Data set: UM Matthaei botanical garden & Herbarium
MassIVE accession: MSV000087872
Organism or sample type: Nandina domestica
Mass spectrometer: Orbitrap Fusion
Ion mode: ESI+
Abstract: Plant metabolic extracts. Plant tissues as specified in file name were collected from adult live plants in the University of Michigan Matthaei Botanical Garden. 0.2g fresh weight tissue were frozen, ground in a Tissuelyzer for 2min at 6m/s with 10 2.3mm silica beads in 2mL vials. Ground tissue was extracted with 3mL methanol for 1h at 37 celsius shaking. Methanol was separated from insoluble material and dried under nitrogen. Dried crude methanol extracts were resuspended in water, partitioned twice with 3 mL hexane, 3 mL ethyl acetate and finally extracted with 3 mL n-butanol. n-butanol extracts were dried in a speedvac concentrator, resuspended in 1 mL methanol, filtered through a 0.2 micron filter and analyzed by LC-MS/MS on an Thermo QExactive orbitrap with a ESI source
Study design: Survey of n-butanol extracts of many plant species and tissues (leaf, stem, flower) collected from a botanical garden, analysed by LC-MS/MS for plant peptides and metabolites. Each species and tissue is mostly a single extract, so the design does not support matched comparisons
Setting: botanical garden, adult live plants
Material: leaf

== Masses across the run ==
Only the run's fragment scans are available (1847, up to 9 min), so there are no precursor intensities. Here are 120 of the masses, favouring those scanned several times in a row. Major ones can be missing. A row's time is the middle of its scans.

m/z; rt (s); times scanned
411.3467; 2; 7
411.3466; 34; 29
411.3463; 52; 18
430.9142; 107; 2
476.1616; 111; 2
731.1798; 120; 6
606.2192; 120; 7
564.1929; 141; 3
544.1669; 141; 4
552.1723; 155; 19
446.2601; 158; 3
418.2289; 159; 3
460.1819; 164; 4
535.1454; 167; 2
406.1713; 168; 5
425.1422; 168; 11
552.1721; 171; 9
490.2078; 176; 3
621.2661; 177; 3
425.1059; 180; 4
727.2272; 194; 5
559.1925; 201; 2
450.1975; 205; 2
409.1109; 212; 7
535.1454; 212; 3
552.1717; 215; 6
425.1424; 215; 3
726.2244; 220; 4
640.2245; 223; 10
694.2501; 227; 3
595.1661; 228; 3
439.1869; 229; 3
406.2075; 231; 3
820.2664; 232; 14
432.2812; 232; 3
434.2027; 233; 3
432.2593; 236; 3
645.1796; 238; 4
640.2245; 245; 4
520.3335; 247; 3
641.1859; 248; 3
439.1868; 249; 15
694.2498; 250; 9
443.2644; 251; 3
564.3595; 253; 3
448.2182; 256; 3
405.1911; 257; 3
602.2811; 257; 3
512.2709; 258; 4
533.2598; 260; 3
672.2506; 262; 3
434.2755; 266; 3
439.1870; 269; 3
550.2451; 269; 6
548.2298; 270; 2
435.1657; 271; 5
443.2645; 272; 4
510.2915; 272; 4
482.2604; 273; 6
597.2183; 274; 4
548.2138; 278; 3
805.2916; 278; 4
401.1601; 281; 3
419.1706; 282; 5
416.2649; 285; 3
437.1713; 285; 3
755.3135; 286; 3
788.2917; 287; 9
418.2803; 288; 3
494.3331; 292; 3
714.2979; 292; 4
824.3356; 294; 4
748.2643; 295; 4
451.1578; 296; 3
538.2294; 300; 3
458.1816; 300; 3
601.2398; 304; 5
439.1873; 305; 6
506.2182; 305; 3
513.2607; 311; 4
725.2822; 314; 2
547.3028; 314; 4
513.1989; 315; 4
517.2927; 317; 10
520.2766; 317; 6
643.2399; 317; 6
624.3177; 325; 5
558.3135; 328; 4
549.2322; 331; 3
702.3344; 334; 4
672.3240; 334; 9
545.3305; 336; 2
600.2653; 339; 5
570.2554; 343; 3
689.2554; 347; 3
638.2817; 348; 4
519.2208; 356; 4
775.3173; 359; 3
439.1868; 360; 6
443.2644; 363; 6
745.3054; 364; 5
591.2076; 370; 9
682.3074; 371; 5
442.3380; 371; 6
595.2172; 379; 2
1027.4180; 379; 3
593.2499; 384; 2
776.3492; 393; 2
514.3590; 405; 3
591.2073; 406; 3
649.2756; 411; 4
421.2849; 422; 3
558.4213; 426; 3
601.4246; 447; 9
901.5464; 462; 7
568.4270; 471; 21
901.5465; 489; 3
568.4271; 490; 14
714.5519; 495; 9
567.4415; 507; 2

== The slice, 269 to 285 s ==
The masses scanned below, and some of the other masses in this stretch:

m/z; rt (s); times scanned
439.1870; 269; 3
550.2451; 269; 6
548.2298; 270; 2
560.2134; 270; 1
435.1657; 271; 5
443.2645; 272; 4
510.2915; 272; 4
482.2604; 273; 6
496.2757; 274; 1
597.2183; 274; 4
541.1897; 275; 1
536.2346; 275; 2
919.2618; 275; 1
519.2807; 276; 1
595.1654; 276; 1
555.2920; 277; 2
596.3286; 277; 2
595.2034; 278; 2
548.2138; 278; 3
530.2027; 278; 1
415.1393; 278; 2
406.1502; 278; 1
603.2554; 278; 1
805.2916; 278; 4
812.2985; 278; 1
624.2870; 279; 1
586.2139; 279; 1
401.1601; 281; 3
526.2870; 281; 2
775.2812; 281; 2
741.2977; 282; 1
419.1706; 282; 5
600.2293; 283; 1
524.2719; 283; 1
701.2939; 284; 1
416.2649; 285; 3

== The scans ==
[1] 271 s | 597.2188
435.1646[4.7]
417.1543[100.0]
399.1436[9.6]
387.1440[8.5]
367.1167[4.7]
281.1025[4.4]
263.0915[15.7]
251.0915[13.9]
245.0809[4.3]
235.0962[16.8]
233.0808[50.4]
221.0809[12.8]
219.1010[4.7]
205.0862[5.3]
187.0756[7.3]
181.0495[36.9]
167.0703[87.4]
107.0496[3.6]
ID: [M+H]+ of C28H36O14; a weak lead is COc1cc(C(=O)C2COC(c3cc(OC)c(OC4OC(CO)C(O)C(O)C4O)c(OC)c3)C2CO)cc(OC)c1O or something close to it. Estimated probability 0.51.
Annotated peaks:
m/z 435.1646 C22H27O9+
m/z 417.1543 C22H25O8+
m/z 399.1436 C22H23O7+
m/z 387.1440 C21H23O7+
m/z 281.1025 C14H17O6+
m/z 263.0915 C14H15O5+
m/z 251.0915 C13H15O5+
m/z 245.0809 C14H13O4+
m/z 235.0962 C13H15O4+
m/z 233.0808 C13H13O4+
m/z 221.0809 C12H13O4+
m/z 219.1010 C13H15O3+
m/z 205.0862 C12H13O3+
m/z 187.0756 C12H11O2+
m/z 181.0495 C9H9O4+
m/z 167.0703 C9H11O3+

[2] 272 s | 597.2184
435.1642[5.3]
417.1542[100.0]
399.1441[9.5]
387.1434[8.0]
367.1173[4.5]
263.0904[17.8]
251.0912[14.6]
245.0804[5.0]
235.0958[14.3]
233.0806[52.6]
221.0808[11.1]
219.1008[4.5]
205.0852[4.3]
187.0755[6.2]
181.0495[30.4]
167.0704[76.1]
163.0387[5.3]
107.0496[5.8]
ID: [M+H]+ of C28H36O14; a weak lead is COc1cc(C(=O)C2COC(c3cc(OC)c(OC4OC(CO)C(O)C(O)C4O)c(OC)c3)C2CO)cc(OC)c1O or something close to it. Estimated probability 0.52. Class: Lignan glycosides.
Annotated peaks:
m/z 435.1642 C22H27O9+
m/z 417.1542 C22H25O8+
m/z 399.1441 C22H23O7+
m/z 387.1434 C21H23O7+
m/z 263.0904 C14H15O5+
m/z 251.0912 C13H15O5+
m/z 245.0804 C14H13O4+
m/z 235.0958 C13H15O4+
m/z 233.0806 C13H13O4+
m/z 221.0808 C12H13O4+
m/z 219.1008 C13H15O3+
m/z 205.0852 C12H13O3+
m/z 187.0755 C12H11O2+
m/z 181.0495 C9H9O4+
m/z 167.0704 C9H11O3+
m/z 163.0387 C9H7O3+
m/z 107.0496 C7H7O+

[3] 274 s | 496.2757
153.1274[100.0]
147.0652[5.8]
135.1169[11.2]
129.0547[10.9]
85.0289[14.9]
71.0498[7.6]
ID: Likely formula C22H38O11 ([M+NH4]+, ion C22H42NO11+). Estimated probability 0.98.
Annotated peaks:
m/z 153.1274 C10H17O+
m/z 147.0652 C6H11O4+
m/z 135.1169 C10H15+
m/z 129.0547 C6H9O3+
m/z 85.0289 C4H5O2+
m/z 71.0498 C4H7O+

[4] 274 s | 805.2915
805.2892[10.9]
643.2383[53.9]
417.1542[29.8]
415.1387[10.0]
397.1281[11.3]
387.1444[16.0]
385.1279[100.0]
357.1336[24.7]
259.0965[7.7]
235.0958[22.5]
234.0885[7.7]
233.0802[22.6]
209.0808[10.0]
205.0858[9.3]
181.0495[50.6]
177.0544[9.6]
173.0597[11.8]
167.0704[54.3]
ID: The ion is C39H49O18+. Estimated probability 0.94.
Annotated peaks:
m/z 805.2892 C39H49O18+ (precursor)
m/z 643.2383 C33H39O13+
m/z 417.1542 C22H25O8+
m/z 415.1387 C22H23O8+
m/z 397.1281 C22H21O7+
m/z 387.1444 C21H23O7+
m/z 385.1279 C21H21O7+
m/z 357.1336 C20H21O6+
m/z 259.0965 C15H15O4+
m/z 235.0958 C13H15O4+
m/z 233.0802 C13H13O4+
m/z 209.0808 C11H13O4+
m/z 205.0858 C12H13O3+
m/z 181.0495 C9H9O4+
m/z 177.0544 C10H9O3+
m/z 173.0597 C11H9O2+
m/z 167.0704 C9H11O3+

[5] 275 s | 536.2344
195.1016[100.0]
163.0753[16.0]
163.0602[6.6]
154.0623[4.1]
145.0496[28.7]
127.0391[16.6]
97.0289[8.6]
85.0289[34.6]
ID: [M+NH4]+ of C23H34O13; a weak lead is C=CCc1cc(OC)c(OC2OC(COC3OC(CO)C(O)C(O)C3O)C(O)C(O)C2O)c(OC)c1 or something close to it. Estimated probability 0.52.
Possible structures for C23H34O13 [M+NH4]+ (probability):
C=CCc1cc(OC)c(OC2OC(COC3OC(CO)C(O)C(O)C3O)C(O)C(O)C2O)c(OC)c1: 23%
not listed: 77%
Annotated peaks:
m/z 195.1016 C11H15O3+
m/z 163.0753 C10H11O2+
m/z 163.0602 C6H11O5+
m/z 145.0496 C6H9O4+
m/z 127.0391 C6H7O3+
m/z 97.0289 C5H5O2+
m/z 85.0289 C4H5O2+

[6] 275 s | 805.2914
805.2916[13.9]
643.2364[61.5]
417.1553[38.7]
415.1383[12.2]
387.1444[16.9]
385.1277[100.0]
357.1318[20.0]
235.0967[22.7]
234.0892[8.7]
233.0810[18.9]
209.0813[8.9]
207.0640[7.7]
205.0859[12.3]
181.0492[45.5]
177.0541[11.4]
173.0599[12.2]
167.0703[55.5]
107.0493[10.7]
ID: The ion is C39H49O18+. Estimated probability 0.94. Class: Lignan glycosides.
Annotated peaks:
m/z 805.2916 C39H49O18+ (precursor)
m/z 643.2364 C33H39O13+
m/z 417.1553 C22H25O8+
m/z 415.1383 C22H23O8+
m/z 387.1444 C21H23O7+
m/z 385.1277 C21H21O7+
m/z 357.1318 C20H21O6+
m/z 235.0967 C13H15O4+
m/z 233.0810 C13H13O4+
m/z 209.0813 C11H13O4+
m/z 205.0859 C12H13O3+
m/z 181.0492 C9H9O4+
m/z 177.0541 C10H9O3+
m/z 173.0599 C11H9O2+
m/z 167.0703 C9H11O3+
m/z 107.0493 C7H7O+

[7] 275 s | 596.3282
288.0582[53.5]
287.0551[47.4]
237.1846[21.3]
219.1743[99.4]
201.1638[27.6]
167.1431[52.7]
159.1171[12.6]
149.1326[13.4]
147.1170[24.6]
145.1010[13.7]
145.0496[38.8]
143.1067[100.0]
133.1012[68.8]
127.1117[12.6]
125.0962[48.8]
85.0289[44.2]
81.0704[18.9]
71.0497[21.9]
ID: Likely formula C27H46O13 ([M+NH4]+, ion C27H50NO13+). Estimated probability 0.98.
Annotated peaks:
m/z 287.0551 C15H11O6+
m/z 237.1846 C15H25O2+
m/z 219.1743 C15H23O+
m/z 201.1638 C15H21+
m/z 167.1431 C11H19O+
m/z 159.1171 C12H15+
m/z 149.1326 C11H17+
m/z 147.1170 C11H15+
m/z 145.1010 C11H13+
m/z 145.0496 C6H9O4+
m/z 143.1067 C8H15O2+
m/z 133.1012 C10H13+
m/z 127.1117 C8H15O+
m/z 125.0962 C8H13O+
m/z 85.0289 C4H5O2+
m/z 81.0704 C6H9+
m/z 71.0497 C4H7O+

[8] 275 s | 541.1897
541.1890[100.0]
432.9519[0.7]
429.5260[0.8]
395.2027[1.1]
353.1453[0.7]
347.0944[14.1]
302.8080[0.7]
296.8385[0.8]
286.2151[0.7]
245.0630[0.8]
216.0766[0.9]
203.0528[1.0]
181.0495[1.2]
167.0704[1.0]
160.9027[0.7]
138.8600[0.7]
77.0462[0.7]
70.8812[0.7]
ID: Appears at about the same time as scan 5, and the two masses fit one molecule, C23H34O13, as [M+NH4]+ there and [M+Na]+ here. That would make the ion C23H34NaO13+.
Annotated peaks:
m/z 541.1890 C23H34NaO13+ (precursor)
m/z 395.2027 C19H32NaO7+
m/z 353.1453 C14H25O10+
m/z 347.0944 C12H20NaO10+
m/z 245.0630 C8H14NaO7+
m/z 203.0528 C6H12NaO6+
m/z 181.0495 C9H9O4+
m/z 167.0704 C9H11O3+

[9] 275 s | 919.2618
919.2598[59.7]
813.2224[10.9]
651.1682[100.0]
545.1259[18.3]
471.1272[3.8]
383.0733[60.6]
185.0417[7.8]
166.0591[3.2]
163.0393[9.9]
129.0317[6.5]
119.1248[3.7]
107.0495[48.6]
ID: Best ion formula, uncertain: C44H48NaO20+. Estimated probability 0.52.
Annotated peaks:
m/z 919.2598 C44H48NaO20+ (precursor)
m/z 545.1259 C24H26NaO13+
m/z 383.0733 C18H16NaO8+
m/z 185.0417 C6H10NaO5+
m/z 163.0393 C9H7O3+
m/z 129.0317 C7H6NaO+
m/z 107.0495 C7H7O+

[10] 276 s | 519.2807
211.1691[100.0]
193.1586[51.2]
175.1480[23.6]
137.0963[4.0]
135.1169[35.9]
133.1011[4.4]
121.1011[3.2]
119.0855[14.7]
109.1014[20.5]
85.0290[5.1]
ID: The ion is C25H43O11+. Estimated probability 0.94. Class: Fatty Acyls.
Annotated peaks:
m/z 211.1691 C13H23O2+
m/z 193.1586 C13H21O+
m/z 175.1480 C13H19+
m/z 135.1169 C10H15+
m/z 133.1011 C10H13+
m/z 119.0855 C9H11+
m/z 109.1014 C8H13+
m/z 85.0290 C4H5O2+

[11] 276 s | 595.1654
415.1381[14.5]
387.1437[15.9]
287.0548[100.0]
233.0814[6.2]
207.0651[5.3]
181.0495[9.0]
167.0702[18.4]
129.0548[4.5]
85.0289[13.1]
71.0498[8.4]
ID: [M+H]+ of C27H30O15. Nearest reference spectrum kaempferol-3-O-rutinoside, O1C(C)C(O)C(O)C(O)C1OCC1OC(Oc2c(-c3ccc(O)cc3)oc3cc(O)cc(O)c3c2=O)C(O)C(O)C1O; the fit is partial, so an isomer is as likely. Alternative with the same formula: Kaempferol-7-O-neohesperidoside (CC1OC(OC2C(Oc3c(-c4ccc(O)cc4)oc4cc(O)cc(O)c4c3=O)OC(CO)C(O)C2O)C(O)C(O)C1O).
Annotated peaks:
m/z 287.0548 C15H11O6+
m/z 129.0548 C6H9O3+
m/z 85.0289 C4H5O2+
m/z 71.0498 C4H7O+

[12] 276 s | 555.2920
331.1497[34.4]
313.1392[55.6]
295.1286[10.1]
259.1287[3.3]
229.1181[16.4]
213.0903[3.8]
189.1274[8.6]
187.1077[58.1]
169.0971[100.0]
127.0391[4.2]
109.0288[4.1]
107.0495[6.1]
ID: Likely formula C27H42N2O10 ([M+H]+, ion C27H43N2O10+). Estimated probability 0.75.
Annotated peaks:
m/z 331.1497 C14H23N2O7+
m/z 313.1392 C14H21N2O6+
m/z 295.1286 C14H19N2O5+
m/z 229.1181 C10H17N2O4+
m/z 189.1274 C13H17O+
m/z 187.1077 C8H15N2O3+
m/z 169.0971 C8H13N2O2+
m/z 127.0391 C6H7O3+
m/z 109.0288 C6H5O2+
m/z 107.0495 C7H7O+

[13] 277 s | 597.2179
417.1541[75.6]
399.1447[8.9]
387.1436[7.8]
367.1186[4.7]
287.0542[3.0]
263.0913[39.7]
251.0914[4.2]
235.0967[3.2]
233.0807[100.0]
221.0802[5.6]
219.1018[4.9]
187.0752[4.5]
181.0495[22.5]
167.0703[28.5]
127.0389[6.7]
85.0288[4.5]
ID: [M+H]+ of C28H36O14; a weak lead is COc1cc(C(=O)C2COC(c3cc(OC)c(OC4OC(CO)C(O)C(O)C4O)c(OC)c3)C2CO)cc(OC)c1O or something close to it. Estimated probability 0.52. Class: Lignan glycosides.
Annotated peaks:
m/z 417.1541 C22H25O8+
m/z 399.1447 C22H23O7+
m/z 387.1436 C21H23O7+
m/z 263.0913 C14H15O5+
m/z 251.0914 C13H15O5+
m/z 233.0807 C13H13O4+
m/z 221.0802 C12H13O4+
m/z 219.1018 C13H15O3+
m/z 187.0752 C12H11O2+
m/z 181.0495 C9H9O4+
m/z 167.0703 C9H11O3+
m/z 127.0389 C6H7O3+
m/z 85.0288 C4H5O2+

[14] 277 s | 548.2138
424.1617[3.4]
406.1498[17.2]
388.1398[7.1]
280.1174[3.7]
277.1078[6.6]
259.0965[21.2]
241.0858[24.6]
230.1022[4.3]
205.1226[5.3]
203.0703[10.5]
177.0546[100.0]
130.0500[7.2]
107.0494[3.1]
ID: Likely formula C27H33NO11 ([M+H]+, ion C27H34NO11+). Estimated probability 0.81.
Annotated peaks:
m/z 406.1498 C20H24NO8+
m/z 388.1398 C20H22NO7+
m/z 277.1078 C15H17O5+
m/z 259.0965 C15H15O4+
m/z 241.0858 C15H13O3+
m/z 230.1022 C10H16NO5+
m/z 205.1226 C13H17O2+
m/z 203.0703 C12H11O3+
m/z 177.0546 C10H9O3+
m/z 130.0500 C5H8NO3+

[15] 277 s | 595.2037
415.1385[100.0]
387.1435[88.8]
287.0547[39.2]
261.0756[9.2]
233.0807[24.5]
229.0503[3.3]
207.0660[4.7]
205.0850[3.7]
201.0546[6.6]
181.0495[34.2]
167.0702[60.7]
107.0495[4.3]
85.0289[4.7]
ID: The ion is C28H35O14+. Estimated probability 1.00. Class: Lignan glycosides.
Annotated peaks:
m/z 415.1385 C22H23O8+
m/z 387.1435 C21H23O7+
m/z 287.0547 C15H11O6+
m/z 261.0756 C14H13O5+
m/z 233.0807 C13H13O4+
m/z 207.0660 C11H11O4+
m/z 201.0546 C12H9O3+
m/z 181.0495 C9H9O4+
m/z 167.0702 C9H11O3+
m/z 107.0495 C7H7O+
m/z 85.0289 C4H5O2+

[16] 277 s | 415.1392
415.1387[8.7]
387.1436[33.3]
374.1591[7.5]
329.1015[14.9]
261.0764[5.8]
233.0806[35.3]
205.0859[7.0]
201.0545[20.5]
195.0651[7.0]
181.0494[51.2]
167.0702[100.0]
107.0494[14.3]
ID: The ion is C22H23O8+. Estimated probability 0.99.
Annotated peaks:
m/z 415.1387 C22H23O8+ (precursor)
m/z 387.1436 C21H23O7+ (loss of CO)
m/z 329.1015 C18H17O6+ (loss of C4H6O2)
m/z 261.0764 C14H13O5+
m/z 233.0806 C13H13O4+
m/z 205.0859 C12H13O3+
m/z 201.0545 C12H9O3+
m/z 195.0651 C10H11O4+
m/z 181.0494 C9H9O4+
m/z 167.0702 C9H11O3+
m/z 107.0494 C7H7O+

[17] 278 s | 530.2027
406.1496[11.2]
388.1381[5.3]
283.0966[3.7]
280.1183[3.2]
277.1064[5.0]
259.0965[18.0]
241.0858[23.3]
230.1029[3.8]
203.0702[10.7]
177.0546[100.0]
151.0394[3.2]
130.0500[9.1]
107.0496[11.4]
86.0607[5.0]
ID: Appears at about the same time as scan 14, and together they fit one molecule, C27H33NO11, as [M+H]+ there and [M+H-H2O]+ here. So this ion is probably C27H32NO10+.
Annotated peaks:
m/z 406.1496 C20H24NO8+
m/z 388.1381 C20H22NO7+
m/z 277.1064 C15H17O5+
m/z 259.0965 C15H15O4+
m/z 241.0858 C15H13O3+
m/z 203.0702 C12H11O3+
m/z 177.0546 C10H9O3+
m/z 130.0500 C5H8NO3+
m/z 107.0496 C7H7O+
m/z 86.0607 C4H8NO+

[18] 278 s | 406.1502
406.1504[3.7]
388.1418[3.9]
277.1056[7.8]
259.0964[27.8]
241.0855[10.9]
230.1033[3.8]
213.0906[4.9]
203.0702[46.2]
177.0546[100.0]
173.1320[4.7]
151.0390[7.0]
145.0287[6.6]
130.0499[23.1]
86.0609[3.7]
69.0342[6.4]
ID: Best ion formula, uncertain: C20H24NO8+. Estimated probability 0.84.
Annotated peaks:
m/z 406.1504 C20H24NO8+ (precursor)
m/z 259.0964 C15H15O4+
m/z 241.0855 C15H13O3+
m/z 213.0906 C14H13O2+
m/z 203.0702 C12H11O3+
m/z 177.0546 C10H9O3+
m/z 173.1320 C13H17+
m/z 151.0390 C8H7O3+
m/z 145.0287 C9H5O2+
m/z 130.0499 C5H8NO3+
m/z 69.0342 C4H5O+

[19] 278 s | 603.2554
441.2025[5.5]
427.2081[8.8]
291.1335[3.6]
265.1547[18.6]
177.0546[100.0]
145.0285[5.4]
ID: Likely formula C30H38N2O11 ([M+H]+, ion C30H39N2O11+). Estimated probability 0.98.
Possible structures for C30H38N2O11 [M+H]+ (probability):
COc1cc(C=CC(=O)NCCCCNC(=O)C=Cc2ccc(OC3OC(CO)C(O)C(O)C3O)c(OC)c2)ccc1O (in silico): 16%
not listed: 84%
Annotated peaks:
m/z 441.2025 C24H29N2O6+
m/z 427.2081 C20H31N2O8+
m/z 265.1547 C14H21N2O3+
m/z 177.0546 C10H9O3+
m/z 145.0285 C9H5O2+

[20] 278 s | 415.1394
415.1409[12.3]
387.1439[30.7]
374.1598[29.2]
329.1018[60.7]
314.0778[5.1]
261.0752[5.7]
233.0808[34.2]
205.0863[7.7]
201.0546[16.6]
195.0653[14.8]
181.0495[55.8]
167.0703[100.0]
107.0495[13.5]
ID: The ion is C22H23O8+. Estimated probability 0.99.
Annotated peaks:
m/z 415.1409 C22H23O8+ (precursor)
m/z 387.1439 C21H23O7+ (loss of CO)
m/z 329.1018 C18H17O6+ (loss of C4H6O2)
m/z 261.0752 C14H13O5+
m/z 233.0808 C13H13O4+
m/z 205.0863 C12H13O3+
m/z 201.0546 C12H9O3+
m/z 195.0653 C10H11O4+
m/z 181.0495 C9H9O4+
m/z 167.0703 C9H11O3+
m/z 107.0495 C7H7O+

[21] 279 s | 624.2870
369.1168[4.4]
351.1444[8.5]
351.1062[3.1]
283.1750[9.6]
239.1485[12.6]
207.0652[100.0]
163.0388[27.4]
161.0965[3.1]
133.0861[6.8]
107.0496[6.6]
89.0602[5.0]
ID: Best ion formula, uncertain: C27H46NO15+. Estimated probability 0.81.
Annotated peaks:
m/z 283.1750 C12H27O7+
m/z 239.1485 C10H23O6+
m/z 207.0652 C11H11O4+
m/z 163.0388 C9H7O3+
m/z 133.0861 C6H13O3+
m/z 107.0496 C7H7O+
m/z 89.0602 C4H9O2+

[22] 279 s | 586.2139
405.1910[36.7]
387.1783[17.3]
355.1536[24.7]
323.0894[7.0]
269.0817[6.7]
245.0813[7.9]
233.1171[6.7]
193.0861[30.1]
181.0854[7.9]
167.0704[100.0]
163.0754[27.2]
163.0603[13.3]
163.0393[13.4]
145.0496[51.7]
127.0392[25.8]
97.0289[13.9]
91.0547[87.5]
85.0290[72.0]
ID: Best ion formula, uncertain: C26H36NO14+. Estimated probability 0.65.
Annotated peaks:
m/z 405.1910 C22H29O7+
m/z 355.1536 C21H23O5+
m/z 269.0817 C16H13O4+
m/z 245.0813 C14H13O4+
m/z 233.1171 C14H17O3+
m/z 193.0861 C11H13O3+
m/z 181.0854 C10H13O3+
m/z 167.0704 C9H11O3+
m/z 163.0754 C10H11O2+
m/z 163.0603 C6H11O5+
m/z 163.0393 C9H7O3+
m/z 145.0496 C6H9O4+
m/z 127.0392 C6H7O3+
m/z 97.0289 C5H5O2+
m/z 91.0547 C7H7+
m/z 85.0290 C4H5O2+

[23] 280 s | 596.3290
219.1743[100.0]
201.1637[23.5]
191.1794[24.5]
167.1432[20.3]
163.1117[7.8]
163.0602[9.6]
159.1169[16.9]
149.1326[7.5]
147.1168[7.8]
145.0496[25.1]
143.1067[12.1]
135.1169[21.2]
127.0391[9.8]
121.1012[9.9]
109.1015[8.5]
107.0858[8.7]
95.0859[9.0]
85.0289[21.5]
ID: Likely formula C27H46O13 ([M+NH4]+, ion C27H50NO13+). Estimated probability 0.96.
Annotated peaks:
m/z 219.1743 C15H23O+
m/z 201.1637 C15H21+
m/z 191.1794 C14H23+
m/z 167.1432 C11H19O+
m/z 163.1117 C11H15O+
m/z 163.0602 C6H11O5+
m/z 159.1169 C12H15+
m/z 149.1326 C11H17+
m/z 147.1168 C11H15+
m/z 145.0496 C6H9O4+
m/z 143.1067 C8H15O2+
m/z 135.1169 C10H15+
m/z 127.0391 C6H7O3+
m/z 121.1012 C9H13+
m/z 109.1015 C8H13+
m/z 107.0858 C8H11+
m/z 95.0859 C7H11+
m/z 85.0289 C4H5O2+

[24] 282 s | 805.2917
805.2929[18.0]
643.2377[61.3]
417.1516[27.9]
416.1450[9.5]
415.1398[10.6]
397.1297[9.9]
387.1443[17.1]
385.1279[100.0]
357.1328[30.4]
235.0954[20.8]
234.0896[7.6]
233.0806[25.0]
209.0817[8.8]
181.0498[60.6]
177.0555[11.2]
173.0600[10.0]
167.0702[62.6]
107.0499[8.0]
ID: The ion is C39H49O18+. Estimated probability 0.94. Class: Lignan glycosides.
Annotated peaks:
m/z 805.2929 C39H49O18+ (precursor)
m/z 643.2377 C33H39O13+
m/z 415.1398 C22H23O8+
m/z 397.1297 C22H21O7+
m/z 387.1443 C21H23O7+
m/z 385.1279 C21H21O7+
m/z 357.1328 C20H21O6+
m/z 233.0806 C13H13O4+
m/z 209.0817 C11H13O4+
m/z 181.0498 C9H9O4+
m/z 177.0555 C10H9O3+
m/z 173.0600 C11H9O2+
m/z 167.0702 C9H11O3+
m/z 107.0499 C7H7O+

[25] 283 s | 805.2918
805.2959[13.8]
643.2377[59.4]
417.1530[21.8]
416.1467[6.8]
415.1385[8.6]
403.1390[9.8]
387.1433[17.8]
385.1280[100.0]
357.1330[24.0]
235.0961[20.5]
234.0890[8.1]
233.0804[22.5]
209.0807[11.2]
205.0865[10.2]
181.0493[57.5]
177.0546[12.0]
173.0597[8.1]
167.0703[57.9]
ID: The ion is C39H49O18+. Estimated probability 0.94.
Annotated peaks:
m/z 805.2959 C39H49O18+ (precursor)
m/z 643.2377 C33H39O13+
m/z 417.1530 C22H25O8+
m/z 415.1385 C22H23O8+
m/z 403.1390 C21H23O8+
m/z 387.1433 C21H23O7+
m/z 385.1280 C21H21O7+
m/z 357.1330 C20H21O6+
m/z 235.0961 C13H15O4+
m/z 233.0804 C13H13O4+
m/z 209.0807 C11H13O4+
m/z 205.0865 C12H13O3+
m/z 181.0493 C9H9O4+
m/z 177.0546 C10H9O3+
m/z 173.0597 C11H9O2+
m/z 167.0703 C9H11O3+

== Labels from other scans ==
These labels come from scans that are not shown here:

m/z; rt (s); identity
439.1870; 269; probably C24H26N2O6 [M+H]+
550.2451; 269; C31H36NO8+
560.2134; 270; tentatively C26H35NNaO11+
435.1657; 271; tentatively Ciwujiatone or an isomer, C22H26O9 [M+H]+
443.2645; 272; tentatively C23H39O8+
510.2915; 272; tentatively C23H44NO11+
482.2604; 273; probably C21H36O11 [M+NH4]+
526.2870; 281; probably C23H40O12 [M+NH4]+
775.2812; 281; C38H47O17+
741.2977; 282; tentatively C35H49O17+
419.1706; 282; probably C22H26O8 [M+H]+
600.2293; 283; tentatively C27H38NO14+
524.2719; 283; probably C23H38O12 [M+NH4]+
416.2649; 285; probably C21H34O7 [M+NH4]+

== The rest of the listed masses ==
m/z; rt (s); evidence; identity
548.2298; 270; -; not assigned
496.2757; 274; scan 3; probably C22H38O11 [M+NH4]+
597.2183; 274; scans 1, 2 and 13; tentatively COc1cc(C(=O)C2COC(c3cc(OC)c(OC4OC(CO)C(O)C(O)C4O)c(OC)c3)C2CO)cc(OC)c1O or an isomer, C28H36O14 [M+H]+
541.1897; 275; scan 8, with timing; probably [M+Na]+ of the molecule that gives 536.2346 (C23H34O13)
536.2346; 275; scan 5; tentatively C=CCc1cc(OC)c(OC2OC(COC3OC(CO)C(O)C(O)C3O)C(O)C(O)C2O)c(OC)c1 or an isomer, C23H34O13 [M+NH4]+
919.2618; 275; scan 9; tentatively C44H48NaO20+
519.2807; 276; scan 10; C25H43O11+
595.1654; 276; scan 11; tentatively kaempferol-3-O-rutinoside or an isomer, C27H30O15 [M+H]+
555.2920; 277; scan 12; probably C27H42N2O10 [M+H]+
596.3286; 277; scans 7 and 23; probably C27H46O13 [M+NH4]+
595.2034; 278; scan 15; C28H35O14+
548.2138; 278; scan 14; probably C27H33NO11 [M+H]+
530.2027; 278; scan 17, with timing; probably [M+H-H2O]+ of the molecule that gives 548.2138 (C27H33NO11)
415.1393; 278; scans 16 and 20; C22H23O8+
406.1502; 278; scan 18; tentatively C20H24NO8+
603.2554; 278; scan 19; probably C30H38N2O11 [M+H]+
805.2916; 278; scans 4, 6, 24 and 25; C39H49O18+
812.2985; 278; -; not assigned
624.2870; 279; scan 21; tentatively C27H46NO15+
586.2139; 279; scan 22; tentatively C26H36NO14+
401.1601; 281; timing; probably [M+H-H2O]+ of the molecule that gives 419.1706 (C22H26O8)
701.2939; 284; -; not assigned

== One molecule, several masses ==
- At 275 s, 2 masses probably come from one molecule, tentatively C=CCc1cc(OC)c(OC2OC(COC3OC(CO)C(O)C(O)C3O)C(O)C(O)C2O)c(OC)c1 or an isomer (C23H34O13): 536.2346 [M+NH4]+ and 541.1897 [M+Na]+.
- At 278 s, 2 masses probably come from one molecule, C27H33NO11: 548.2138 [M+H]+ and 530.2027 [M+H-H2O]+.
- At 282 s, 2 masses probably come from one molecule, C22H26O8: 419.1706 [M+H]+ and 401.1601 [M+H-H2O]+.